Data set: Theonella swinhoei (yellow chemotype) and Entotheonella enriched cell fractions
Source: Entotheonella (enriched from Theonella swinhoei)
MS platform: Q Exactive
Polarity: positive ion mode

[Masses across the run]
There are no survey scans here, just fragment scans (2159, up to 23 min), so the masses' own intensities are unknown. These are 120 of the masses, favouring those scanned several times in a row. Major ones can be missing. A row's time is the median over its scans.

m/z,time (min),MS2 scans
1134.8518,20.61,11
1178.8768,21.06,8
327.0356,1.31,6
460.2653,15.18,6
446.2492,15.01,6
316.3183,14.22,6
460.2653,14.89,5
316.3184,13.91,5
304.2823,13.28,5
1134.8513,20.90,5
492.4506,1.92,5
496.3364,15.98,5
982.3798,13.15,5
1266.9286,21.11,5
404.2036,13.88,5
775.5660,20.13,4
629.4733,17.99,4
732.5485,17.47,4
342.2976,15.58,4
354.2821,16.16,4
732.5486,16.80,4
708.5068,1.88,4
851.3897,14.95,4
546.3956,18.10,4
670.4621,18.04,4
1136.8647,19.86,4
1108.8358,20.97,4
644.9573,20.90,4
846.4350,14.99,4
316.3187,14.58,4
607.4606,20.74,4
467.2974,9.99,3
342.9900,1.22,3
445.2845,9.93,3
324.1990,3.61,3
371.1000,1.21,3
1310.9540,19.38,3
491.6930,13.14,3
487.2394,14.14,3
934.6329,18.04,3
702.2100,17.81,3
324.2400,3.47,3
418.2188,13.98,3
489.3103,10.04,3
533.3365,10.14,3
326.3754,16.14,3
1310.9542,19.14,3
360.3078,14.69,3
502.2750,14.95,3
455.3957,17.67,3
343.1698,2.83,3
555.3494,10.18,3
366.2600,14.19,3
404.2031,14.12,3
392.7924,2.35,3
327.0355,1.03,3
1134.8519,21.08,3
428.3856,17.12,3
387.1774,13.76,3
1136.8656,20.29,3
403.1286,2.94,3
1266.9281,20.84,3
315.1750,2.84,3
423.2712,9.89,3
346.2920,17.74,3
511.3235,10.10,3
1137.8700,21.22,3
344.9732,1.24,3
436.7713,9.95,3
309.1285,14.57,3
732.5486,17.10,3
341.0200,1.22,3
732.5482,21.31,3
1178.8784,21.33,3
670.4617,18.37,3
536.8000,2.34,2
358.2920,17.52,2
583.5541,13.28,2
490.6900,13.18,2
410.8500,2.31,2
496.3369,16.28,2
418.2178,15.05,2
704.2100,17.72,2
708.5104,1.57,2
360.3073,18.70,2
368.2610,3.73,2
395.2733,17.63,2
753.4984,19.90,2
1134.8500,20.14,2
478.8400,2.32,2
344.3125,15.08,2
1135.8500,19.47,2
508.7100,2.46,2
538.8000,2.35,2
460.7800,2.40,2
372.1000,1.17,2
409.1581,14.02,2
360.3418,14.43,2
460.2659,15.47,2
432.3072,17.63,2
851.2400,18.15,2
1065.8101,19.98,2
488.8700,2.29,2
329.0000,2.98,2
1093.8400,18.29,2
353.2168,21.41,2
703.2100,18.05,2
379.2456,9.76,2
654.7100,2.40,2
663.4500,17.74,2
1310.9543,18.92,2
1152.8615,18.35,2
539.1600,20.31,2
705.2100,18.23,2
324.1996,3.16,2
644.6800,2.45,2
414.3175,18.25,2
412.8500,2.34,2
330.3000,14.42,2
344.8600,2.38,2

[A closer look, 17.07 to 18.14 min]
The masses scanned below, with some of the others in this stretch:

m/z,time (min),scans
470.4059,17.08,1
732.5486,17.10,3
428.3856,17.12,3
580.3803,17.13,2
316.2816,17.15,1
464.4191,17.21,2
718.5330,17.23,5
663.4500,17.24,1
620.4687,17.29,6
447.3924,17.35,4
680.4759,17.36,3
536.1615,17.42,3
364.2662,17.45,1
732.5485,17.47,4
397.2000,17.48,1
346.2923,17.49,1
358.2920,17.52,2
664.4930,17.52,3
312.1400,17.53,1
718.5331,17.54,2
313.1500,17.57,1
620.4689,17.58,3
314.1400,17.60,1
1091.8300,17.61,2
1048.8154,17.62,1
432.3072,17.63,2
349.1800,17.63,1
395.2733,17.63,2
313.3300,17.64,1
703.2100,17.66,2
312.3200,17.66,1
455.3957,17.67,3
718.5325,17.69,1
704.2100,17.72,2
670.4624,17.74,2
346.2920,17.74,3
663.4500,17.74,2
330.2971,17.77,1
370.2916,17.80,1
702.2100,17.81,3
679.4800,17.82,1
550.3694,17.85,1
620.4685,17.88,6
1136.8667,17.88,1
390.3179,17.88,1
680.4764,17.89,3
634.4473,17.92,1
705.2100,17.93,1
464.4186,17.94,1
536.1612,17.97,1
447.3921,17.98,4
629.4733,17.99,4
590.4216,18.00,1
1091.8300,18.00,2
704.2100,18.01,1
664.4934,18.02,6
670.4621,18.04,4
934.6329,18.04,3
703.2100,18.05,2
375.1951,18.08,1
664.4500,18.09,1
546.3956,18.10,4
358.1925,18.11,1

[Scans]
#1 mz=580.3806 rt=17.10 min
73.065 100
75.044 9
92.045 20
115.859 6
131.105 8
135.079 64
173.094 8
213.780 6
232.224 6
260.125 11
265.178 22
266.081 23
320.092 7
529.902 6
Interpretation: Low-mass fragments fit 135.079 C9H11O+, 75.044 C3H7O2+, 73.065 C4H9O+.

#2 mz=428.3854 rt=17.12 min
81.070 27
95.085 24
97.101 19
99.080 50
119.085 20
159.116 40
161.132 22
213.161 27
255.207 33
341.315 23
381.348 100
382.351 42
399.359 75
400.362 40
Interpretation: Tentative formulas, best first: C29H50NO+, score 0.64. If right, neutral C29H49NO, [M+H]+. Under C29H50NO+: assigned product ions: 399.359 C28H47O+, 381.348 C28H45+, 161.132 C12H17+, 159.116 C12H15+, 119.085 C9H11+, 99.080 C6H11O+, 97.101 C7H13+, 95.085 C7H11+, 81.070 C6H9+.

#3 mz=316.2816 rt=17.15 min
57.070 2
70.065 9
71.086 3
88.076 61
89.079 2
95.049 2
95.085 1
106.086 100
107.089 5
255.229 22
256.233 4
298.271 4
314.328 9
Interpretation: [M+H]+ of C18H37NO3; probably N,N-bis(2-hydroxyethyl)tetradecanamide, CCCCCCCCCCCCCC(=O)N(CCO)CCO or a near isomer. Confidence 0.73. Class: Fatty Acyls.
Peak formulas, by exact mass:
  m/z 255.229 C16H31O2+ (loss of C2H7NO)
  m/z 106.086 C4H12NO2+
  m/z 88.076 C4H10NO+
  m/z 70.065 C4H8N+

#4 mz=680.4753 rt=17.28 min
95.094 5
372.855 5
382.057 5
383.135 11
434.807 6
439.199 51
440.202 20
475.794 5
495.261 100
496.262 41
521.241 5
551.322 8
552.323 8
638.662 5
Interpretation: Ion formula probably C42H67NO4P+. This spectrum alone may not be enough to confirm it. Confidence 0.59.
Structure candidates for C42H63O4P [M+NH4]+, most likely first:
  Tris(2,4-di-tert-butylphenyl)phosphate, CC(C)(C)c1ccc(OP(=O)(Oc2ccc(C(C)(C)C)cc2C(C)(C)C)Oc2ccc(C(C)(C)C)cc2C(C)(C)C)c(C(C)(C)C)c1 (0.43)
  not listed (0.57)
Peak formulas, by exact mass:
  m/z 495.261 C30H40O4P+ (loss of C12H27N)
  m/z 439.199 C26H32O4P+

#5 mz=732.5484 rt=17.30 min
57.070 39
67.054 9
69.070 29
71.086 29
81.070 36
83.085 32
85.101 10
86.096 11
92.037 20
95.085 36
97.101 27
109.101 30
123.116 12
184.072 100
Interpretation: Level 3: PC 32:1 | C40H78NO8P | [M+H]+. Sum composition; the individual chains are not resolved.
Peak formulas, by exact mass:
  m/z 184.072 C5H15NO4P+
  m/z 123.116 C9H15+
  m/z 109.101 C8H13+
  m/z 97.101 C7H13+
  m/z 95.085 C7H11+
  m/z 86.096 C5H12N+
  m/z 85.101 C6H13+
  m/z 83.085 C6H11+
  m/z 81.070 C6H9+
  m/z 71.086 C5H11+
  m/z 69.070 C5H9+
  m/z 67.054 C5H7+
  m/z 57.070 C4H9+

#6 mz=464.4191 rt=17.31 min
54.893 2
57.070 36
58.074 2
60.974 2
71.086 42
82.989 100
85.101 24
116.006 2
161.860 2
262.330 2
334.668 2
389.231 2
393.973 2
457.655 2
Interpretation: Ion formula probably C26H59NO3P+. This ion alone may not settle the call. Confidence 0.88.
Peak formulas, by exact mass:
  m/z 85.101 C6H13+
  m/z 82.989 H4O3P+
  m/z 71.086 C5H11+
  m/z 57.070 C4H9+

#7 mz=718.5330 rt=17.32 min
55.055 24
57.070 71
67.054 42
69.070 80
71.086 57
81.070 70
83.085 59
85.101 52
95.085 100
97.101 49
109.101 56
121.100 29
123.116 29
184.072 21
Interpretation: Ion formula C39H77NO8P+; adduct and structure open. Confidence 0.99. Class: Glycerophospholipids.
Peak formulas, by exact mass:
  m/z 184.072 C5H15NO4P+
  m/z 123.116 C9H15+
  m/z 121.100 C9H13+
  m/z 109.101 C8H13+
  m/z 97.101 C7H13+
  m/z 95.085 C7H11+
  m/z 85.101 C6H13+
  m/z 83.085 C6H11+
  m/z 81.070 C6H9+
  m/z 71.086 C5H11+
  m/z 69.070 C5H9+
  m/z 67.054 C5H7+
  m/z 57.070 C4H9+
  m/z 55.055 C4H7+

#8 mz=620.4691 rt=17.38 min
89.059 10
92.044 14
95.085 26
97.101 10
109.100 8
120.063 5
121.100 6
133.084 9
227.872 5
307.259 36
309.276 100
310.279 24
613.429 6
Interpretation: C33H66NO9+; most likely C33H62O9 as [M+NH4]+. No structure assigned. Confidence 0.93.
Structure candidates for C33H62O9 [M+NH4]+, most likely first:
  CCCCCCCCC=CCCCCCCCC(=O)OCCOCC(OCCO)C1CCC(OCCO)C1OCCO (0.11)
  not listed (0.89)
Peak formulas, by exact mass:
  m/z 309.276 C20H37O2+
  m/z 121.100 C9H13+
  m/z 109.100 C8H13+
  m/z 97.101 C7H13+
  m/z 95.085 C7H11+

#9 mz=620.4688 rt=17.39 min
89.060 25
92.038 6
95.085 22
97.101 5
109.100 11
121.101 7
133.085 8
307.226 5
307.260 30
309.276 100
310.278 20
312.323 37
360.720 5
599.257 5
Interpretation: Ion formula C33H66NO9+; adduct and structure open. Confidence 0.95.
Peak formulas, by exact mass:
  m/z 312.323 C20H42NO+
  m/z 309.276 C20H37O2+
  m/z 307.260 C20H35O2+
  m/z 121.101 C9H13+
  m/z 109.100 C8H13+
  m/z 97.101 C7H13+
  m/z 95.085 C7H11+

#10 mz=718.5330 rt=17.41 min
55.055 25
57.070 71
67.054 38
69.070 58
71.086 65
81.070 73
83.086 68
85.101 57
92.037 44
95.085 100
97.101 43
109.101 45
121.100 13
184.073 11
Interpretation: Lipid PE 34:1 (C39H76NO8P, [M+H]+); chains and positions are not fixed. Confidence 0.95.
Peak formulas, by exact mass:
  m/z 184.073 C5H15NO4P+
  m/z 121.100 C9H13+
  m/z 109.101 C8H13+
  m/z 97.101 C7H13+
  m/z 95.085 C7H11+
  m/z 85.101 C6H13+
  m/z 83.086 C6H11+
  m/z 81.070 C6H9+
  m/z 71.086 C5H11+
  m/z 69.070 C5H9+
  m/z 67.054 C5H7+
  m/z 57.070 C4H9+
  m/z 55.055 C4H7+

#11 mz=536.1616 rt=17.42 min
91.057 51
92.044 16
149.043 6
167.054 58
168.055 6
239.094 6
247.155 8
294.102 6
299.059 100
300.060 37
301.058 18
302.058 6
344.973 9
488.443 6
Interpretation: Reads as siloxane background ion. Confidence 0.95.

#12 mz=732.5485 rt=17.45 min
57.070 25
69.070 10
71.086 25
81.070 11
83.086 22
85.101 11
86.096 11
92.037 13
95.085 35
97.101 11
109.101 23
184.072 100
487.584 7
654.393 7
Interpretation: phosphatidylcholine; PC 32:1; C40H78NO8P; [M+H]+.
Peak formulas, by exact mass:
  m/z 184.072 C5H15NO4P+
  m/z 109.101 C8H13+
  m/z 97.101 C7H13+
  m/z 95.085 C7H11+
  m/z 86.096 C5H12N+
  m/z 85.101 C6H13+
  m/z 83.086 C6H11+
  m/z 81.070 C6H9+
  m/z 71.086 C5H11+
  m/z 69.070 C5H9+
  m/z 57.070 C4H9+

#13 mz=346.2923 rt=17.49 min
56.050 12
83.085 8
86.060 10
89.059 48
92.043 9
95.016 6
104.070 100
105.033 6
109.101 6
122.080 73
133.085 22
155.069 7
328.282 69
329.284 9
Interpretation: C19H40NO4+; most likely C19H39NO4 as [M+H]+. No structure assigned. Confidence 0.96. Class: Fatty Acyls.
Structure candidates for C19H39NO4 [M+H]+, most likely first:
  CCCCCCCCCCCCCCC(=O)NC(CO)(CO)CO (0.17)
  CCCCCCCCCCCCCCC(=O)OCC(N)(CO)CO (in silico) (0.10)
  [bis(2-hydroxyethyl)amino] pentadecanoate, CCCCCCCCCCCCCCC(=O)ON(CCO)CCO (0.10)
  not listed (0.63)
Peak formulas, by exact mass:
  m/z 328.282 C19H38NO3+ (loss of H2O)
  m/z 155.069 C8H11O3+
  m/z 122.080 C4H12NO3+
  m/z 109.101 C8H13+
  m/z 105.033 C7H5O+
  m/z 104.070 C4H10NO2+
  m/z 86.060 C4H8NO+
  m/z 83.085 C6H11+
  m/z 56.050 C3H6N+

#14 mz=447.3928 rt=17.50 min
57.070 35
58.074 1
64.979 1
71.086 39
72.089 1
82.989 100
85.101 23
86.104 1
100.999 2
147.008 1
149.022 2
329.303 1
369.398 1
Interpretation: C26H56O3P+; most likely C26H55O3P as [M+H]+. No structure assigned. Confidence 0.88.
Peak formulas, by exact mass:
  m/z 85.101 C6H13+
  m/z 82.989 H4O3P+
  m/z 71.086 C5H11+
  m/z 57.070 C4H9+

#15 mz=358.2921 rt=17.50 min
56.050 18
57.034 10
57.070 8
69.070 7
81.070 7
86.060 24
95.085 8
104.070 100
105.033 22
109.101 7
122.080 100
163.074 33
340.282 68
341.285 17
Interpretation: Ion formula C20H40NO4+; adduct and structure open. Confidence 1.00.
Peak formulas, by exact mass:
  m/z 340.282 C20H38NO3+ (loss of H2O)
  m/z 163.074 C10H11O2+
  m/z 122.080 C4H12NO3+
  m/z 109.101 C8H13+
  m/z 105.033 C7H5O+
  m/z 104.070 C4H10NO2+
  m/z 95.085 C7H11+
  m/z 86.060 C4H8NO+
  m/z 81.070 C6H9+
  m/z 69.070 C5H9+
  m/z 57.070 C4H9+
  m/z 57.034 C3H5O+
  m/z 56.050 C3H6N+

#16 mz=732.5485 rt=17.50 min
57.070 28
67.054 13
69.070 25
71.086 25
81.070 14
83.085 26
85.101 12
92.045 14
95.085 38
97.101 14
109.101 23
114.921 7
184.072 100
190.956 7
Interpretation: Fragments are those of a phosphatidylcholine. Mass fits PC 32:1, C40H78NO8P, as [M+H]+. Only the total of carbons and double bonds is known.
Peak formulas, by exact mass:
  m/z 184.072 C5H15NO4P+
  m/z 109.101 C8H13+
  m/z 97.101 C7H13+
  m/z 95.085 C7H11+
  m/z 85.101 C6H13+
  m/z 83.085 C6H11+
  m/z 81.070 C6H9+
  m/z 71.086 C5H11+
  m/z 69.070 C5H9+
  m/z 67.054 C5H7+
  m/z 57.070 C4H9+

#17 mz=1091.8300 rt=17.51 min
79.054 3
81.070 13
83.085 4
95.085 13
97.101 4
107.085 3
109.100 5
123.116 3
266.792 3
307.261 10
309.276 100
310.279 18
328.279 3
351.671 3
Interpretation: Low-mass fragments fit 109.100 C8H13+, 95.085 C7H11+, 81.070 C6H9+.

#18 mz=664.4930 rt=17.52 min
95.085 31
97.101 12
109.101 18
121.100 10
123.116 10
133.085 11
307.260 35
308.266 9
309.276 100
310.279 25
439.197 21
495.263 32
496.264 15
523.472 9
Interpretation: C35H70NO10+; most likely C35H66O10 as [M+NH4]+. No structure assigned. Confidence 0.86.
Peak formulas, by exact mass:
  m/z 309.276 C20H37O2+
  m/z 307.260 C20H35O2+
  m/z 123.116 C9H15+
  m/z 121.100 C9H13+
  m/z 109.101 C8H13+
  m/z 97.101 C7H13+
  m/z 95.085 C7H11+

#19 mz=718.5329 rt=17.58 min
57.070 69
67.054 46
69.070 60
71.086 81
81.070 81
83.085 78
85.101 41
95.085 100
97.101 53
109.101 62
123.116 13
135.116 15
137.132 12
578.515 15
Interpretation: Ion formula C39H77NO8P+; adduct and structure open. Confidence 0.99. Class: Glycerophospholipids.
Peak formulas, by exact mass:
  m/z 137.132 C10H17+
  m/z 135.116 C10H15+
  m/z 123.116 C9H15+
  m/z 109.101 C8H13+
  m/z 97.101 C7H13+
  m/z 95.085 C7H11+
  m/z 85.101 C6H13+
  m/z 83.085 C6H11+
  m/z 81.070 C6H9+
  m/z 71.086 C5H11+
  m/z 69.070 C5H9+
  m/z 67.054 C5H7+
  m/z 57.070 C4H9+

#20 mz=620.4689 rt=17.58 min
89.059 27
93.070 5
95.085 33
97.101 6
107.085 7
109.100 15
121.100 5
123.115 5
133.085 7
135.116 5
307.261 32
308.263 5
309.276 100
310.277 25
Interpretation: C33H66NO9+; most likely C33H62O9 as [M+NH4]+. No structure assigned. Confidence 0.95.
Structure candidates for C33H62O9 [M+NH4]+, most likely first:
  CCCCCCCCC=CCCCCCCCC(=O)OCCOCC(OCCO)C1CCC(OCCO)C1OCCO (0.11)
  not listed (0.89)
Peak formulas, by exact mass:
  m/z 309.276 C20H37O2+
  m/z 307.261 C20H35O2+
  m/z 135.116 C10H15+
  m/z 123.115 C9H15+
  m/z 121.100 C9H13+
  m/z 109.100 C8H13+
  m/z 107.085 C8H11+
  m/z 97.101 C7H13+
  m/z 95.085 C7H11+
  m/z 93.070 C7H9+

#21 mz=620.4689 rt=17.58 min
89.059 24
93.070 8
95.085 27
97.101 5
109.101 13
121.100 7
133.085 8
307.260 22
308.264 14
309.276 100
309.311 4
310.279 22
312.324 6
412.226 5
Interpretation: C33H66NO9+; most likely C33H62O9 as [M+NH4]+. No structure assigned. Confidence 0.95.
Structure candidates for C33H62O9 [M+NH4]+, most likely first:
  CCCCCCCCC=CCCCCCCCC(=O)OCCOCC(OCCO)C1CCC(OCCO)C1OCCO (0.11)
  not listed (0.89)
Peak formulas, by exact mass:
  m/z 312.324 C20H42NO+
  m/z 309.276 C20H37O2+
  m/z 307.260 C20H35O2+
  m/z 121.100 C9H13+
  m/z 109.101 C8H13+
  m/z 97.101 C7H13+
  m/z 95.085 C7H11+
  m/z 93.070 C7H9+

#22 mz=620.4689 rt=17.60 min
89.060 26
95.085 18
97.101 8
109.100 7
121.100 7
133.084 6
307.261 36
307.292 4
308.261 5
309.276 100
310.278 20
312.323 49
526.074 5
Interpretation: C33H66NO9+; most likely C33H62O9 as [M+NH4]+. No structure assigned. Confidence 0.92.
Structure candidates for C33H62O9 [M+NH4]+, most likely first:
  CCCCCCCCC=CCCCCCCCC(=O)OCCOCC(OCCO)C1CCC(OCCO)C1OCCO (0.11)
  not listed (0.89)
Peak formulas, by exact mass:
  m/z 309.276 C20H37O2+
  m/z 307.261 C20H35O2+
  m/z 121.100 C9H13+
  m/z 109.100 C8H13+
  m/z 97.101 C7H13+
  m/z 95.085 C7H11+

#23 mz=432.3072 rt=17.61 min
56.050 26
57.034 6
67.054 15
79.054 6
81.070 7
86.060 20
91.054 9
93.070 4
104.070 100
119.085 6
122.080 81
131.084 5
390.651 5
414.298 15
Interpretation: Ion formula C26H42NO4+; adduct and structure open. Confidence 1.00.
Peak formulas, by exact mass:
  m/z 414.298 C26H40NO3+ (loss of H2O)
  m/z 131.084 C10H11+
  m/z 122.080 C4H12NO3+
  m/z 119.085 C9H11+
  m/z 104.070 C4H10NO2+
  m/z 93.070 C7H9+
  m/z 91.054 C7H7+
  m/z 86.060 C4H8NO+
  m/z 81.070 C6H9+
  m/z 79.054 C6H7+
  m/z 67.054 C5H7+
  m/z 57.034 C3H5O+
  m/z 56.050 C3H6N+

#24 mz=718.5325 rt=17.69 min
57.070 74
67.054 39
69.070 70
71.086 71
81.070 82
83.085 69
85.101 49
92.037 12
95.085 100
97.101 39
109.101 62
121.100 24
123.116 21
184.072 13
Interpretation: Lipid PE 34:1 (C39H76NO8P, [M+H]+); chains and positions are not fixed. Confidence 0.95.
Peak formulas, by exact mass:
  m/z 184.072 C5H15NO4P+
  m/z 123.116 C9H15+
  m/z 121.100 C9H13+
  m/z 109.101 C8H13+
  m/z 97.101 C7H13+
  m/z 95.085 C7H11+
  m/z 85.101 C6H13+
  m/z 83.085 C6H11+
  m/z 81.070 C6H9+
  m/z 71.086 C5H11+
  m/z 69.070 C5H9+
  m/z 67.054 C5H7+
  m/z 57.070 C4H9+

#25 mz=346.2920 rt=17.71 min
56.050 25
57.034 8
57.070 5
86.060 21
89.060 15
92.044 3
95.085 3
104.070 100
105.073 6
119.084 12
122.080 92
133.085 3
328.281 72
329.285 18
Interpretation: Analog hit: Thr-C15:0 | CCCCCCCCCCCCCCC(=O)NC(C(=O)O)C(C)O | [M+H]+ | delta +2.0157 | +H2. Formula C19H39NO4, [M+H]+. The formula is firmer than the structure.
Peak formulas, by exact mass:
  m/z 328.281 C19H38NO3+ (loss of H2O)
  m/z 122.080 C4H12NO3+
  m/z 104.070 C4H10NO2+
  m/z 95.085 C7H11+
  m/z 86.060 C4H8NO+

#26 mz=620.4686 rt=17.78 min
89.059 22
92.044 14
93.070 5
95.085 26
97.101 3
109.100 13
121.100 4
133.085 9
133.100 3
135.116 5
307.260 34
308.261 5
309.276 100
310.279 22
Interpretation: C33H66NO9+; most likely C33H62O9 as [M+NH4]+. No structure assigned. Confidence 0.95.
Structure candidates for C33H62O9 [M+NH4]+, most likely first:
  CCCCCCCCC=CCCCCCCCC(=O)OCCOCC(OCCO)C1CCC(OCCO)C1OCCO (0.11)
  not listed (0.89)
Peak formulas, by exact mass:
  m/z 309.276 C20H37O2+
  m/z 135.116 C10H15+
  m/z 121.100 C9H13+
  m/z 109.100 C8H13+
  m/z 95.085 C7H11+
  m/z 93.070 C7H9+

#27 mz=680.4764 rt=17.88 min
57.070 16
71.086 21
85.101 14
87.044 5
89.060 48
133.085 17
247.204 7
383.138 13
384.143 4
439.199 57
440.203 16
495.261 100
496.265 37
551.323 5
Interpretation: [M+NH4]+ of C42H63O4P; a weak lead is Tris(2,4-di-tert-butylphenyl)phosphate, CC(C)(C)c1ccc(OP(=O)(Oc2ccc(C(C)(C)C)cc2C(C)(C)C)Oc2ccc(C(C)(C)C)cc2C(C)(C)C)c(C(C)(C)C)c1 or something close to it. Confidence 0.58.
Structure candidates for C42H63O4P [M+NH4]+, most likely first:
  Tris(2,4-di-tert-butylphenyl)phosphate, CC(C)(C)c1ccc(OP(=O)(Oc2ccc(C(C)(C)C)cc2C(C)(C)C)Oc2ccc(C(C)(C)C)cc2C(C)(C)C)c(C(C)(C)C)c1 (0.32)
  tris(3,5-ditert-butylphenyl) phosphate, CC(C)(C)c1cc(OP(=O)(Oc2cc(C(C)(C)C)cc(C(C)(C)C)c2)Oc2cc(C(C)(C)C)cc(C(C)(C)C)c2)cc(C(C)(C)C)c1 (0.03)
  not listed (0.65)
Peak formulas, by exact mass:
  m/z 551.323 C34H48O4P+ (loss of C8H19N)
  m/z 495.261 C30H40O4P+ (loss of C12H27N)
  m/z 439.199 C26H32O4P+
  m/z 383.138 C22H24O4P+
  m/z 247.204 C17H27O+
  m/z 85.101 C6H13+
  m/z 71.086 C5H11+
  m/z 57.070 C4H9+

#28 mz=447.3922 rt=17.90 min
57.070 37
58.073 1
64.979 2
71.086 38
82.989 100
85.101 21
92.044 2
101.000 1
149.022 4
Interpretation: C26H56O3P+; most likely C26H55O3P as [M+H]+. No structure assigned. Confidence 0.88.
Peak formulas, by exact mass:
  m/z 85.101 C6H13+
  m/z 82.989 H4O3P+
  m/z 71.086 C5H11+
  m/z 57.070 C4H9+

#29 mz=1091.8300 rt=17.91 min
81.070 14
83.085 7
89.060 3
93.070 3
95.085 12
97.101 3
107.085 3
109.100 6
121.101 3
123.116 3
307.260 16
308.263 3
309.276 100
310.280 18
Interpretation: Low-mass fragments fit 109.100 C8H13+, 95.085 C7H11+, 83.085 C6H11+, 81.070 C6H9+.

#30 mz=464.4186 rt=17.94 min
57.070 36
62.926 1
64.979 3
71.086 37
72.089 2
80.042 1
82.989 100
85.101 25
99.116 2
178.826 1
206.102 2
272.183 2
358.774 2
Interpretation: Ion formula probably C26H59NO3P+. This ion alone may not settle the call. Confidence 0.85.
Peak formulas, by exact mass:
  m/z 85.101 C6H13+
  m/z 82.989 H4O3P+
  m/z 71.086 C5H11+
  m/z 57.070 C4H9+

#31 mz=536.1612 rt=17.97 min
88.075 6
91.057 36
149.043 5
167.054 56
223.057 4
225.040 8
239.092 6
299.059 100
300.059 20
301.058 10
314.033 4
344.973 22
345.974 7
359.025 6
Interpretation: Reads as siloxane background ion. Confidence 0.95.

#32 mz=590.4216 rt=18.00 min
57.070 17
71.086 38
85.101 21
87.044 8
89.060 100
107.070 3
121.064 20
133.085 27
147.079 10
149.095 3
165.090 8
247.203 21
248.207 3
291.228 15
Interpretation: [M+NH4]+ of C31H56O9; a weak lead is CCCCCCCCCc1ccc(OCCOCCOCCOCCOCCOCCOCCOCCO)cc1 or something close to it. Confidence 0.53. Class: Phenol ethers.
Structure candidates for C31H56O9 [M+NH4]+, most likely first:
  CCCCCCCCCc1ccc(OCCOCCOCCOCCOCCOCCOCCOCCO)cc1 (0.42)
  CCCCCCC(C)(C)c1ccc(OCCOCCOCCOCCOCCOCCOCCOCCO)cc1 (0.07)
  CCC(C)CCC(CC)c1ccc(OCCOCCOCCOCCOCCOCCOCCOCCO)cc1 (0.03)
  not listed (0.48)
Peak formulas, by exact mass:
  m/z 247.203 C17H27O+
  m/z 165.090 C10H13O2+
  m/z 147.079 C10H11O+
  m/z 121.064 C8H9O+
  m/z 87.044 C4H7O2+
  m/z 85.101 C6H13+
  m/z 71.086 C5H11+
  m/z 57.070 C4H9+

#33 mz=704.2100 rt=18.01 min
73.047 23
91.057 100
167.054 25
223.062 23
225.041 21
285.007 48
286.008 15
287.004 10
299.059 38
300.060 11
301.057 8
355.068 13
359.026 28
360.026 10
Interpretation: Reads as siloxane background ion. Confidence 0.95.

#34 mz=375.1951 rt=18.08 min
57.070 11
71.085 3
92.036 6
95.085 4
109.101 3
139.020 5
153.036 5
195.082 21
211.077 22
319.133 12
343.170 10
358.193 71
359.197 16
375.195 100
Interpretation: C22H31O3S+; most likely C22H30O3S as [M+H]+. No structure assigned. Confidence 0.73.
Structure candidates for C22H30O3S [M+H]+, most likely first:
  Cc1cc(O)c(C(C)(C)C)cc1S(=O)c1cc(C(C)(C)C)c(O)cc1C (0.36)
  Cc1cc(S(=O)c2cc(C)c(O)c(C(C)(C)C)c2)cc(C(C)(C)C)c1O (0.18)
  not listed (0.46)
Peak formulas, by exact mass:
  m/z 375.195 precursor
  m/z 358.193 C22H30O2S+•
  m/z 343.170 C21H27O2S+ (loss of CH4O)
  m/z 319.133 C18H23O3S+ (loss of C4H8)
  m/z 211.077 C11H15O2S+ (loss of C11H16O)
  m/z 195.082 C11H15OS+ (loss of C11H16O2)
  m/z 153.036 C8H9OS+
  m/z 139.020 C7H7OS+
  m/z 109.101 C8H13+
  m/z 95.085 C7H11+
  m/z 71.085 C5H11+
  m/z 57.070 C4H9+

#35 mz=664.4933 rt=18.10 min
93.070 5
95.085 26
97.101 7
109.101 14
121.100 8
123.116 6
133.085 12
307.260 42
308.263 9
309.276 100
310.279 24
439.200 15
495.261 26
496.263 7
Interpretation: C35H70NO10+; most likely C35H66O10 as [M+NH4]+. No structure assigned. Confidence 0.88.
Peak formulas, by exact mass:
  m/z 309.276 C20H37O2+
  m/z 307.260 C20H35O2+
  m/z 123.116 C9H15+
  m/z 121.100 C9H13+
  m/z 109.101 C8H13+
  m/z 97.101 C7H13+
  m/z 95.085 C7H11+
  m/z 93.070 C7H9+

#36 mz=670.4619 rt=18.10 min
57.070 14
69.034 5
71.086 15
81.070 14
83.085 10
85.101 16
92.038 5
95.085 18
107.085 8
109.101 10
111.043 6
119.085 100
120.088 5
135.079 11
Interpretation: C40H64NO7+; most likely C40H60O7 as [M+NH4]+. No structure assigned. A better scan would help confirm this. Confidence 0.73.
Peak formulas, by exact mass:
  m/z 135.079 C9H11O+
  m/z 119.085 C9H11+
  m/z 111.043 C6H7O2+
  m/z 109.101 C8H13+
  m/z 107.085 C8H11+
  m/z 95.085 C7H11+
  m/z 85.101 C6H13+
  m/z 83.085 C6H11+
  m/z 81.070 C6H9+
  m/z 71.086 C5H11+
  m/z 69.034 C4H5O+
  m/z 57.070 C4H9+

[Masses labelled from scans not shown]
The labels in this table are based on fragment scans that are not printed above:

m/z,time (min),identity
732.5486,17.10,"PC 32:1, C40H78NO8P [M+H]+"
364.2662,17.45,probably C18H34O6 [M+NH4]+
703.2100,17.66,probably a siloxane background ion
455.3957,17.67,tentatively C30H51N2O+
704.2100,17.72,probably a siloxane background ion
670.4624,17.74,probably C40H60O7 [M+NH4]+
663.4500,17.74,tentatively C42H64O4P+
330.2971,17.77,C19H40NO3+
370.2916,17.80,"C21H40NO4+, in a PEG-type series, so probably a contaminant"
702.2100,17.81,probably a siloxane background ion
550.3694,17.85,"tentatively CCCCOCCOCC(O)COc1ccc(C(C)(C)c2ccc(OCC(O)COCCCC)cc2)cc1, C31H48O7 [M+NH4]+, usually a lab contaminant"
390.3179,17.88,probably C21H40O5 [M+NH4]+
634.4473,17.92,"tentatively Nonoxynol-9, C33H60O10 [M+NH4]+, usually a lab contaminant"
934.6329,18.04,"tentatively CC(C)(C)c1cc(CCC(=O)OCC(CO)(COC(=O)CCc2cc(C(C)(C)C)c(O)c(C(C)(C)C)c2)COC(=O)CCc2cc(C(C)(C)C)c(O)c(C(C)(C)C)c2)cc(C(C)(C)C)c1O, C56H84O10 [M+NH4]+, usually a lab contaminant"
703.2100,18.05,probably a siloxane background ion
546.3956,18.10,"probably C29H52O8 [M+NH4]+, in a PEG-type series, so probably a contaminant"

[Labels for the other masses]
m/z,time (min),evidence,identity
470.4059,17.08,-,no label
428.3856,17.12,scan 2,no label
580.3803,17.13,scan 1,no label
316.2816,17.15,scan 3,"likely N,N-bis(2-hydroxyethyl)tetradecanamide or an isomer, C18H37NO3 [M+H]+, usually a lab contaminant"
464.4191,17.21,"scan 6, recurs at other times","tentatively C26H59NO3P+ (perhaps background, or a peak's tail)"
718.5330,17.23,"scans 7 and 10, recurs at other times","PE 34:1, C39H76NO8P [M+H]+ (perhaps background, or a peak's tail)"
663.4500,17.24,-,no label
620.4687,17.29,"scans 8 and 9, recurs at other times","probably C33H62O9 [M+NH4]+ (perhaps background, or a peak's tail)"
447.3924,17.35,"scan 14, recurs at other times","probably C26H55O3P [M+H]+ (perhaps background, or a peak's tail)"
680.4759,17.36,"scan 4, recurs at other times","tentatively C42H67NO4P+ (perhaps background, or a peak's tail)"
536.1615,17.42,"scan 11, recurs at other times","probably a siloxane background ion (perhaps background, or a peak's tail)"
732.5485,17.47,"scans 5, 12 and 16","PC 32:1, C40H78NO8P [M+H]+"
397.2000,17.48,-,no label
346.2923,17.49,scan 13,probably C19H39NO4 [M+H]+
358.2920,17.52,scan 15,C20H40NO4+
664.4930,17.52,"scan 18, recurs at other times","probably C35H66O10 [M+NH4]+ (perhaps background, or a peak's tail)"
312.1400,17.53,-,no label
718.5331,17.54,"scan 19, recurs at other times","C39H77NO8P+ (perhaps background, or a peak's tail)"
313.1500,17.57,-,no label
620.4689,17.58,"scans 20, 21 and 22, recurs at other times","probably C33H62O9 [M+NH4]+ (perhaps background, or a peak's tail)"
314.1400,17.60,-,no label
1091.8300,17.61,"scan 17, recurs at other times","no label (perhaps background, or a peak's tail)"
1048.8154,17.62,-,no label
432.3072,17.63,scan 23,C26H42NO4+
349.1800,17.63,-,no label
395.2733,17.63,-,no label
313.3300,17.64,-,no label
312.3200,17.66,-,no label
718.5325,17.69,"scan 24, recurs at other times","PE 34:1, C39H76NO8P [M+H]+ (perhaps background, or a peak's tail)"
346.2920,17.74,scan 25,probably C19H39NO4 [M+H]+
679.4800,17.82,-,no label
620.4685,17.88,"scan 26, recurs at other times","probably C33H62O9 [M+NH4]+ (perhaps background, or a peak's tail)"
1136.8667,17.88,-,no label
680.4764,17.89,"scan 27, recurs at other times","tentatively Tris(2,4-di-tert-butylphenyl)phosphate or an isomer, C42H63O4P [M+NH4]+, usually a lab contaminant (perhaps background, or a peak's tail)"
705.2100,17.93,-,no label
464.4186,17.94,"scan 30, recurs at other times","tentatively C26H59NO3P+ (perhaps background, or a peak's tail)"
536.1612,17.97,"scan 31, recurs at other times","probably a siloxane background ion (perhaps background, or a peak's tail)"
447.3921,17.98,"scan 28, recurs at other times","probably C26H55O3P [M+H]+ (perhaps background, or a peak's tail)"
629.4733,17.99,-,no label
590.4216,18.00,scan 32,"tentatively CCCCCCCCCc1ccc(OCCOCCOCCOCCOCCOCCOCCOCCO)cc1 or an isomer, C31H56O9 [M+NH4]+, usually a lab contaminant"
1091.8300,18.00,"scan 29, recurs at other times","no label (perhaps background, or a peak's tail)"
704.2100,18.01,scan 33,probably a siloxane background ion
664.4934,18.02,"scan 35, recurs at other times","probably C35H66O10 [M+NH4]+ (perhaps background, or a peak's tail)"
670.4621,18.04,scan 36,probably C40H60O7 [M+NH4]+
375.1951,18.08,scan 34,probably C22H30O3S [M+H]+
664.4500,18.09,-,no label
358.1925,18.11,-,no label